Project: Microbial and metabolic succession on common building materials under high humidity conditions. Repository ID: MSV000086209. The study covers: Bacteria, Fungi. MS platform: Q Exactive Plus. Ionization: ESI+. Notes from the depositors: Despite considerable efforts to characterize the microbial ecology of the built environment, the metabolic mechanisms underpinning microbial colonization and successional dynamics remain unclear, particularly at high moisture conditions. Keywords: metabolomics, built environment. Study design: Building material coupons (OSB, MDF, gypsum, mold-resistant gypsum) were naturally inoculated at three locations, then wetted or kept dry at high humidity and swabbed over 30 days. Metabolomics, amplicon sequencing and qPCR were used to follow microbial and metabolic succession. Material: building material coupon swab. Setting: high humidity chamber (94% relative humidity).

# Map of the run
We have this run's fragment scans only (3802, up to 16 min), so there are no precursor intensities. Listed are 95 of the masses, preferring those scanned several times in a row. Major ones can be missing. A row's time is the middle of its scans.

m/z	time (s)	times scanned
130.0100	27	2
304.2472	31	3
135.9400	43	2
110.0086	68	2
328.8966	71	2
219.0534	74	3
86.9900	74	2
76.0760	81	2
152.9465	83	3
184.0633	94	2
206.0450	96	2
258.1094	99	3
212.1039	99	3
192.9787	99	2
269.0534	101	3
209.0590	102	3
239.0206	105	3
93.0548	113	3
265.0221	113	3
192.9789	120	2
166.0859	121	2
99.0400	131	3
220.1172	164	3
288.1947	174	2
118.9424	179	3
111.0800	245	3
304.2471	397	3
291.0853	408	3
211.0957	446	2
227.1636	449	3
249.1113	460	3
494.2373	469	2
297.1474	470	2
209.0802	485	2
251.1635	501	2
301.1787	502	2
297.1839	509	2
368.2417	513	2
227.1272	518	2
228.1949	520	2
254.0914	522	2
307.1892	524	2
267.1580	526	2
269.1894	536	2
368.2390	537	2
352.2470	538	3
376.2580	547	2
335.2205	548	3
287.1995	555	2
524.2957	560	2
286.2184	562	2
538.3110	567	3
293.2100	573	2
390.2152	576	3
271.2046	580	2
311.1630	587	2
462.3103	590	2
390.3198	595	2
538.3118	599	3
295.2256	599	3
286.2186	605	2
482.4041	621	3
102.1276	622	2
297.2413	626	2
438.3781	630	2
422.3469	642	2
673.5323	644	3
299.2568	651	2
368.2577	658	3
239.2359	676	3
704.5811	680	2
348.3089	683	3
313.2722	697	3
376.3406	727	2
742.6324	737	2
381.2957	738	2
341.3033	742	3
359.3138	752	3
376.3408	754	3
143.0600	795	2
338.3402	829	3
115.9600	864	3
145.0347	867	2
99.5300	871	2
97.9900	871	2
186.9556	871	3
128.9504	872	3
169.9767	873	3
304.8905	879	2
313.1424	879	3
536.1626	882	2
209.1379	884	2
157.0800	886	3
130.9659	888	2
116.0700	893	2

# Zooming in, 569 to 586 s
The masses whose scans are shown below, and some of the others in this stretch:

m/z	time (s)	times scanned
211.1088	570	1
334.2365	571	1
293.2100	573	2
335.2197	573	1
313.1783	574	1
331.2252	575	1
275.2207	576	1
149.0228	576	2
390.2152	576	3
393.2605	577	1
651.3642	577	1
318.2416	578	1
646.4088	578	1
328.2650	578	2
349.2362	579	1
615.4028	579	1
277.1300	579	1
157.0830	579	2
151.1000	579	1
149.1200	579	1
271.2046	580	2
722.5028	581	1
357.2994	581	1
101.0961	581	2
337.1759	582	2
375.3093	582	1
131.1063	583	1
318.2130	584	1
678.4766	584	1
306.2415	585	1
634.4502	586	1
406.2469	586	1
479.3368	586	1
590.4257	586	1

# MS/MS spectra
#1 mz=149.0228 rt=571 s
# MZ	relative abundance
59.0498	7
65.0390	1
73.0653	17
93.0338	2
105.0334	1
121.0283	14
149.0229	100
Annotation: The ion is C8H5O3+.

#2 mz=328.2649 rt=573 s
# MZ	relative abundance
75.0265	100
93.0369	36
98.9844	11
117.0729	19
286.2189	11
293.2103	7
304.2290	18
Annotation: Neutral losses: C3H6 to 286.2189. Candidate ion formulas, none certain: C19H38NOS+, score 0.14.

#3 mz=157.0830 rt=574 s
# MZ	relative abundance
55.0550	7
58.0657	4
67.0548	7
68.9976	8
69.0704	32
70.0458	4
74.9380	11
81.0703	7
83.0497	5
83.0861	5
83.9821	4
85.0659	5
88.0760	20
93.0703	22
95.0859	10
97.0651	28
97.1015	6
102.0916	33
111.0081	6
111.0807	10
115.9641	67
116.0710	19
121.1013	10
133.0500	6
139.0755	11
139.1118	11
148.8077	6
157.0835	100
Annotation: The ion is C6H14NaO3+. This ion alone may not settle the call. Some main peaks are unassigned, so the spectrum may be mixed.

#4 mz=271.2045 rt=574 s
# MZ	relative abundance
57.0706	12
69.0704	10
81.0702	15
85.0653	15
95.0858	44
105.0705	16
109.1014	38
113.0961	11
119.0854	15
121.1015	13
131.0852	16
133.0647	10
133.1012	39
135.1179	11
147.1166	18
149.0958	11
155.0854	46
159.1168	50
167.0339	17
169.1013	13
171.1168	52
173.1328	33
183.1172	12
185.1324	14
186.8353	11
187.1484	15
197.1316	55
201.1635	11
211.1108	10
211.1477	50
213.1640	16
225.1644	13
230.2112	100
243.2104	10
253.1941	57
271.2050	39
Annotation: The ion is C19H27O+. Estimated probability 1.00.
Fragment ions: m/z 57.0706 C4H9+; m/z 69.0704 C5H9+; m/z 81.0702 C6H9+; m/z 85.0653 C5H9O+; m/z 95.0858 C7H11+; m/z 105.0705 C8H9+; m/z 109.1014 C8H13+; m/z 113.0961 C7H13O+; m/z 119.0854 C9H11+; m/z 121.1015 C9H13+; m/z 131.0852 C10H11+; m/z 133.0647 C9H9O+; m/z 133.1012 C10H13+; m/z 147.1166 C11H15+; m/z 149.0958 C10H13O+; m/z 155.0854 C12H11+; m/z 159.1168 C12H15+; m/z 169.1013 C13H13+; m/z 171.1168 C13H15+; m/z 173.1328 C13H17+ (loss of C6H10O); m/z 183.1172 C14H15+ (loss of C5H12O); m/z 185.1324 C14H17+ (loss of C5H10O); m/z 187.1484 C14H19+ (loss of C5H8O); m/z 197.1316 C15H17+ (loss of C4H10O); m/z 201.1635 C15H21+ (loss of C4H6O); m/z 211.1477 C16H19+ (loss of C3H8O); m/z 213.1640 C16H21+ (loss of C3H6O); m/z 225.1644 C17H21+ (loss of C2H6O); m/z 243.2104 C18H27+ (loss of CO); m/z 253.1941 C19H25+ (loss of H2O); m/z 271.2050 C19H27O+ precursor

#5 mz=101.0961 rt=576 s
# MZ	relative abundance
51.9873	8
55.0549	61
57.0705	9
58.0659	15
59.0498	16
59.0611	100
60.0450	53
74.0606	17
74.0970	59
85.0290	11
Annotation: Ion C6H13O+, likely [M+H]+ of C6H12O; structure open. Some main peaks are unassigned, so the spectrum may be mixed.

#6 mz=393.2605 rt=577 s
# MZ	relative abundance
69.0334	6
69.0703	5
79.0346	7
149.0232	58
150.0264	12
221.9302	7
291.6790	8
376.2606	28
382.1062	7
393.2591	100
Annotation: The ion is C21H38NaO5+. This ion alone may not settle the call.

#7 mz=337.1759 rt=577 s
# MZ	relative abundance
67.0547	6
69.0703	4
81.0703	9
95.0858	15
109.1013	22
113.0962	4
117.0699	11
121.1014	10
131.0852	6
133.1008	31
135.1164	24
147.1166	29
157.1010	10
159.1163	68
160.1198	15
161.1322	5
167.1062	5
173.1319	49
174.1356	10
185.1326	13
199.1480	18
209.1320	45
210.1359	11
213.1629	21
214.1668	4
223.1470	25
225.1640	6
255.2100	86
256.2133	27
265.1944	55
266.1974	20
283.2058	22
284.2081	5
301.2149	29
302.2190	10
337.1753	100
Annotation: The ion is C20H26NaO3+. Estimated probability 0.91. Class: Prenol lipids. This ion alone may not settle the call.
Fragment ions: m/z 67.0547 C5H7+; m/z 69.0703 C5H9+; m/z 81.0703 C6H9+; m/z 95.0858 C7H11+; m/z 109.1013 C8H13+; m/z 113.0962 C7H13O+; m/z 117.0699 C9H9+; m/z 121.1014 C9H13+; m/z 131.0852 C10H11+; m/z 133.1008 C10H13+; m/z 135.1164 C10H15+; m/z 147.1166 C11H15+; m/z 157.1010 C12H13+; m/z 159.1163 C12H15+; m/z 161.1322 C12H17+; m/z 167.1062 C10H15O2+; m/z 173.1319 C13H17+; m/z 185.1326 C14H17+; m/z 199.1480 C15H19+; m/z 209.1320 C16H17+; m/z 213.1629 C16H21+; m/z 223.1470 C17H19+; m/z 225.1640 C17H21+; m/z 337.1753 C20H26NaO3+ precursor

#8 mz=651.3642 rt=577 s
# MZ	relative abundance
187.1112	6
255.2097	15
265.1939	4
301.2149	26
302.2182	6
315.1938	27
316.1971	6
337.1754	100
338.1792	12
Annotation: Tentative composition C40H52NaO6+. Estimated probability 0.64.
Fragment ions: m/z 187.1112 C13H15O+; m/z 337.1754 C20H26NaO3+

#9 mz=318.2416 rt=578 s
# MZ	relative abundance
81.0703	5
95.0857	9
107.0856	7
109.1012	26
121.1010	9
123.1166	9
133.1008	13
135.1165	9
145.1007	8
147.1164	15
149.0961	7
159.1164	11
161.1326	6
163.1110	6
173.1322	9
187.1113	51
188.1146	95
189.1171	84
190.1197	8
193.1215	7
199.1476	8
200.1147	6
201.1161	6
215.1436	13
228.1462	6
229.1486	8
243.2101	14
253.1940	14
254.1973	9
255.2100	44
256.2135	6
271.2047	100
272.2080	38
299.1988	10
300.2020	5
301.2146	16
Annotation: Ion C20H32NO2+, likely [M+NH4]+ of C20H28O2; structure open. Estimated probability 0.75.
Fragment ions: m/z 81.0703 C6H9+; m/z 95.0857 C7H11+; m/z 107.0856 C8H11+; m/z 109.1012 C8H13+; m/z 121.1010 C9H13+; m/z 123.1166 C9H15+; m/z 133.1008 C10H13+; m/z 135.1165 C10H15+; m/z 145.1007 C11H13+; m/z 147.1164 C11H15+; m/z 149.0961 C10H13O+; m/z 159.1164 C12H15+; m/z 161.1326 C12H17+; m/z 163.1110 C11H15O+; m/z 173.1322 C13H17+; m/z 187.1113 C13H15O+; m/z 193.1215 C12H17O2+; m/z 199.1476 C15H19+; m/z 215.1436 C15H19O+; m/z 243.2101 C18H27+ (loss of C2H5NO2); m/z 253.1940 C19H25+; m/z 255.2100 C19H27+ (loss of CH5NO2); m/z 271.2047 C19H27O+ (loss of CH5NO); m/z 301.2146 C20H29O2+ (loss of NH3)
Candidates for C20H28O2 [M+NH4]+, with the chance of each: dehydroabietic acid, CC(C)c1ccc2c(c1)CCC1C(C)(C(=O)O)CCCC21C: 0.22; something else: 0.78

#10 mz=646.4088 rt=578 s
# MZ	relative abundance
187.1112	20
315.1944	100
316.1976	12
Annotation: [2M+NH4]+ of C20H26O3; a weak lead is CC(C)c1ccc2c(c1)C(=O)CC1C(C)(C(=O)O)CCCC21C or something close to it. This ion alone may not settle the call. Estimated probability 0.70.
Fragment ions: m/z 187.1112 C13H15O+; m/z 315.1944 C20H27O3+

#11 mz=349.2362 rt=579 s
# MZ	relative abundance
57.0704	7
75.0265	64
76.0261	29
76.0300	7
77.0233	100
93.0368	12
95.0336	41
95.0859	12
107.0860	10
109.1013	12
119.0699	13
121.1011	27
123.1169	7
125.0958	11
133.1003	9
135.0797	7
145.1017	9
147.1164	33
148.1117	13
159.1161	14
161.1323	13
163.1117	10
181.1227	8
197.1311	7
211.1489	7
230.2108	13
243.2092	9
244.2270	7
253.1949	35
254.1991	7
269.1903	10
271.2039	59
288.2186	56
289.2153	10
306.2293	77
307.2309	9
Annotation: Tentative composition C21H33O4+. This ion alone may not settle the call. Estimated probability 0.81.
Fragment ions: m/z 57.0704 C4H9+; m/z 77.0233 C2H5O3+; m/z 95.0336 C2H7O4+; m/z 95.0859 C7H11+; m/z 107.0860 C8H11+; m/z 109.1013 C8H13+; m/z 119.0699 C5H11O3+; m/z 121.1011 C9H13+; m/z 123.1169 C9H15+; m/z 125.0958 C8H13O+; m/z 133.1003 C10H13+; m/z 135.0797 C9H11O+; m/z 145.1017 C11H13+; m/z 147.1164 C11H15+; m/z 159.1161 C12H15+; m/z 161.1323 C12H17+; m/z 163.1117 C11H15O+; m/z 181.1227 C11H17O2+; m/z 243.2092 C18H27+; m/z 253.1949 C19H25+; m/z 269.1903 C19H25O+; m/z 271.2039 C19H27O+ (loss of C2H6O3); m/z 289.2153 C19H29O2+ (loss of C2H4O2)

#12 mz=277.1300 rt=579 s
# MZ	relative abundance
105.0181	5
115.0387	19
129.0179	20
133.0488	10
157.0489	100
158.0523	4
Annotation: By mass alone: 115.0387 C5H7O3+, 105.0181 C3H5O4+.

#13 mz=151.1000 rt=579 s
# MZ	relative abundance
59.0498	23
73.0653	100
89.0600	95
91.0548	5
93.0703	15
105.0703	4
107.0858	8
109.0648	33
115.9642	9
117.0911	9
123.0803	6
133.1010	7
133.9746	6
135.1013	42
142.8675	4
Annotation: By mass alone: 107.0858 C8H11+, 93.0703 C7H9+, 91.0548 C7H7+.

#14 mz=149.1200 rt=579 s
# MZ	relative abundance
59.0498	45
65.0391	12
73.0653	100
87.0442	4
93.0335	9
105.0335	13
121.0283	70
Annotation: Unassigned.

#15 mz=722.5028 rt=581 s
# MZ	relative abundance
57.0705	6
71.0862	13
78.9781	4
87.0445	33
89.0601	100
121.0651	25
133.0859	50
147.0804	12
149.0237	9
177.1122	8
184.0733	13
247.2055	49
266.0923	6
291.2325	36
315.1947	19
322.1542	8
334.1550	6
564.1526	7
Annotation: [M+NH4]+ of C37H68O12; a weak lead is CCCCCCCCCc1ccc(OCCOCCOCCOCCOCCOCCOCCOCCOCCOCCOCCO)cc1 or something close to it. Estimated probability 0.52.
Fragment ions: m/z 57.0705 C4H9+; m/z 71.0862 C5H11+; m/z 87.0445 C4H7O2+; m/z 89.0601 C4H9O2+; m/z 121.0651 C8H9O+; m/z 133.0859 C6H13O3+; m/z 147.0804 C10H11O+; m/z 149.0237 C8H5O3+; m/z 177.1122 C8H17O4+; m/z 247.2055 C17H27O+; m/z 291.2325 C19H31O2+; m/z 315.1947 C20H27O3+
Candidates for C37H68O12 [M+NH4]+, with the chance of each: CCCCCCCCCc1ccc(OCCOCCOCCOCCOCCOCCOCCOCCOCCOCCOCCO)cc1: 0.37; CCCCCCC(C)(C)c1ccc(OCCOCCOCCOCCOCCOCCOCCOCCOCCOCCOCCO)cc1: 0.11; CCC(C)CCC(CC)c1ccc(OCCOCCOCCOCCOCCOCCOCCOCCOCCOCCOCCO)cc1: 0.06; something else: 0.46

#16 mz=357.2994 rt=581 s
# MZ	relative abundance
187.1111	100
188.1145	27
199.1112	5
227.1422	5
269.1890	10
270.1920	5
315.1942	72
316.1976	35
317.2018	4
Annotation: Tentative composition C21H41O4+. Some main peaks are unassigned, so the spectrum may be mixed.

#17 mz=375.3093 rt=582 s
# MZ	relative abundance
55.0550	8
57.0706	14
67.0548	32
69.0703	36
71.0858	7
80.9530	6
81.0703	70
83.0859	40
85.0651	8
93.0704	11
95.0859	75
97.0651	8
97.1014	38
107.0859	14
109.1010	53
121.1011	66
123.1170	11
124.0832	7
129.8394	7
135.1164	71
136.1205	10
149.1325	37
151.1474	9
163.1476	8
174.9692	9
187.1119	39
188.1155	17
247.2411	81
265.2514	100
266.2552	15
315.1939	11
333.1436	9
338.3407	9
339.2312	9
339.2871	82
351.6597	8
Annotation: Likely the lipid MG 18:0;O (C21H42O5, [M+H]+). Estimated probability 0.85.
Fragment ions: m/z 55.0550 C4H7+; m/z 57.0706 C4H9+; m/z 67.0548 C5H7+; m/z 69.0703 C5H9+; m/z 71.0858 C5H11+; m/z 81.0703 C6H9+; m/z 83.0859 C6H11+; m/z 85.0651 C5H9O+; m/z 93.0704 C7H9+; m/z 95.0859 C7H11+; m/z 97.0651 C6H9O+; m/z 97.1014 C7H13+; m/z 107.0859 C8H11+; m/z 109.1010 C8H13+; m/z 121.1011 C9H13+; m/z 123.1170 C9H15+; m/z 135.1164 C10H15+; m/z 149.1325 C11H17+; m/z 151.1474 C11H19+; m/z 163.1476 C12H19+; m/z 247.2411 C18H31+; m/z 265.2514 C18H33O+; m/z 339.2871 C21H39O3+ (loss of 2 H2O)

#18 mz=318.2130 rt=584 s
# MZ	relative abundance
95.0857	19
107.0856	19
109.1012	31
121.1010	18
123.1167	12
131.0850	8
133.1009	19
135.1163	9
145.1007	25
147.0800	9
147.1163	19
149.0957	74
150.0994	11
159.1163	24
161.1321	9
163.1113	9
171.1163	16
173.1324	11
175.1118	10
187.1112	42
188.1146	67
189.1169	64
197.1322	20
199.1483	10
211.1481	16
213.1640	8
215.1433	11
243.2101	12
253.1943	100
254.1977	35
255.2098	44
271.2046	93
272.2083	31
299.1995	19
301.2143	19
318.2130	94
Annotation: Tentative composition C20H29O3+. The selected precursor is its M+1 isotope peak. Estimated probability 0.63.

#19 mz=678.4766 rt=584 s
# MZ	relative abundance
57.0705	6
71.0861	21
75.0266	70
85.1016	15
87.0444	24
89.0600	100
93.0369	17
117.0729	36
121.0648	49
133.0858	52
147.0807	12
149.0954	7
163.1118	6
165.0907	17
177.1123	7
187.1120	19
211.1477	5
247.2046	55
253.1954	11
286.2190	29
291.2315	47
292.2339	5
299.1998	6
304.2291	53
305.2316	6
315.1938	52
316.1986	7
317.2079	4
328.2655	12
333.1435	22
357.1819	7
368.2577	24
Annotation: The ion is C35H68NO11+. Estimated probability 0.91. Class: Phenol ethers.
Fragment ions: m/z 57.0705 C4H9+; m/z 71.0861 C5H11+; m/z 85.1016 C6H13+; m/z 87.0444 C4H7O2+; m/z 89.0600 C4H9O2+; m/z 121.0648 C8H9O+; m/z 133.0858 C6H13O3+; m/z 147.0807 C10H11O+; m/z 149.0954 C10H13O+; m/z 163.1118 C11H15O+; m/z 165.0907 C10H13O2+; m/z 177.1123 C8H17O4+; m/z 187.1120 C13H15O+; m/z 211.1477 C16H19+; m/z 247.2046 C17H27O+; m/z 253.1954 C19H25+; m/z 291.2315 C19H31O2+; m/z 299.1998 C20H27O2+; m/z 315.1938 C20H27O3+; m/z 333.1435 C14H23NO8+•; m/z 357.1819 C25H25O2+; m/z 368.2577 C24H34NO2+

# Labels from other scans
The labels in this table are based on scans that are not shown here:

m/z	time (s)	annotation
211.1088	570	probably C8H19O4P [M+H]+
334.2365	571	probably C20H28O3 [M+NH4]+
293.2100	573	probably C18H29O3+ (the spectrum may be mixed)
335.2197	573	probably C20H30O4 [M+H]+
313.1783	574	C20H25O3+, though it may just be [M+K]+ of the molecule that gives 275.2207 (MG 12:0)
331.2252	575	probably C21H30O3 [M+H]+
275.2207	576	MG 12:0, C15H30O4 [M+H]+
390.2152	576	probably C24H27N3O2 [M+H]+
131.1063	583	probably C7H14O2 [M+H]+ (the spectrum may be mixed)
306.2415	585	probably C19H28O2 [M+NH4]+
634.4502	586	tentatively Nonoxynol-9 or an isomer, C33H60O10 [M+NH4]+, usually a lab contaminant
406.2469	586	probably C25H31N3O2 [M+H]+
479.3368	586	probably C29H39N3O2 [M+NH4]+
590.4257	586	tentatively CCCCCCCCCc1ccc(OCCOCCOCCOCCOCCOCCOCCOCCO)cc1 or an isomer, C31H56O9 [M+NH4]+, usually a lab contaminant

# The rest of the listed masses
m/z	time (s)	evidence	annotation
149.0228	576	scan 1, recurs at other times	probably C8H5O3+ (perhaps background, or a peak's tail)
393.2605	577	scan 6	probably C21H38NaO5+
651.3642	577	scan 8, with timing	probably [2M+Na]+ of the molecule that gives 646.4088 (tentatively CC(C)c1ccc2c(c1)C(=O)CC1C(C)(C(=O)O)CCCC21C or an isomer)
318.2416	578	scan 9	probably C20H28O2 [M+NH4]+
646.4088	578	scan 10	tentatively CC(C)c1ccc2c(c1)C(=O)CC1C(C)(C(=O)O)CCCC21C or an isomer, C20H26O3 [2M+NH4]+
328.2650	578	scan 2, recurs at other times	unassigned (perhaps background, or a peak's tail)
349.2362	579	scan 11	tentatively C21H33O4+
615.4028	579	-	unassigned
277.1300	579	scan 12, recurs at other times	unassigned (perhaps background, or a peak's tail)
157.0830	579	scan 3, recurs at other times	probably C6H14NaO3+ (the spectrum may be mixed) (perhaps background, or a peak's tail)
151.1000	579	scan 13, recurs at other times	unassigned (perhaps background, or a peak's tail)
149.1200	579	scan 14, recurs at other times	unassigned (perhaps background, or a peak's tail)
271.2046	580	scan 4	C19H27O+
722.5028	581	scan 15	tentatively CCCCCCCCCc1ccc(OCCOCCOCCOCCOCCOCCOCCOCCOCCOCCOCCO)cc1 or an isomer, C37H68O12 [M+NH4]+, usually a lab contaminant
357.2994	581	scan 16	tentatively C21H41O4+ (the spectrum may be mixed)
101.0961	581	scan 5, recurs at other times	probably C6H12O [M+H]+ (the spectrum may be mixed) (perhaps background, or a peak's tail)
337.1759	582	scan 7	probably C20H26NaO3+
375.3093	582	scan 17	likely MG 18:0;O, C21H42O5 [M+H]+
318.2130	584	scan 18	perhaps an isotope peak of C20H29O3+
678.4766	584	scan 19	C35H68NO11+, in a PEG-type series, so probably a contaminant

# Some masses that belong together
- At 578 s, 2 masses probably come from one molecule, tentatively CC(C)c1ccc2c(c1)C(=O)CC1C(C)(C(=O)O)CCCC21C or an isomer (C20H26O3): 646.4088 [2M+NH4]+ and 651.3642 [2M+Na]+.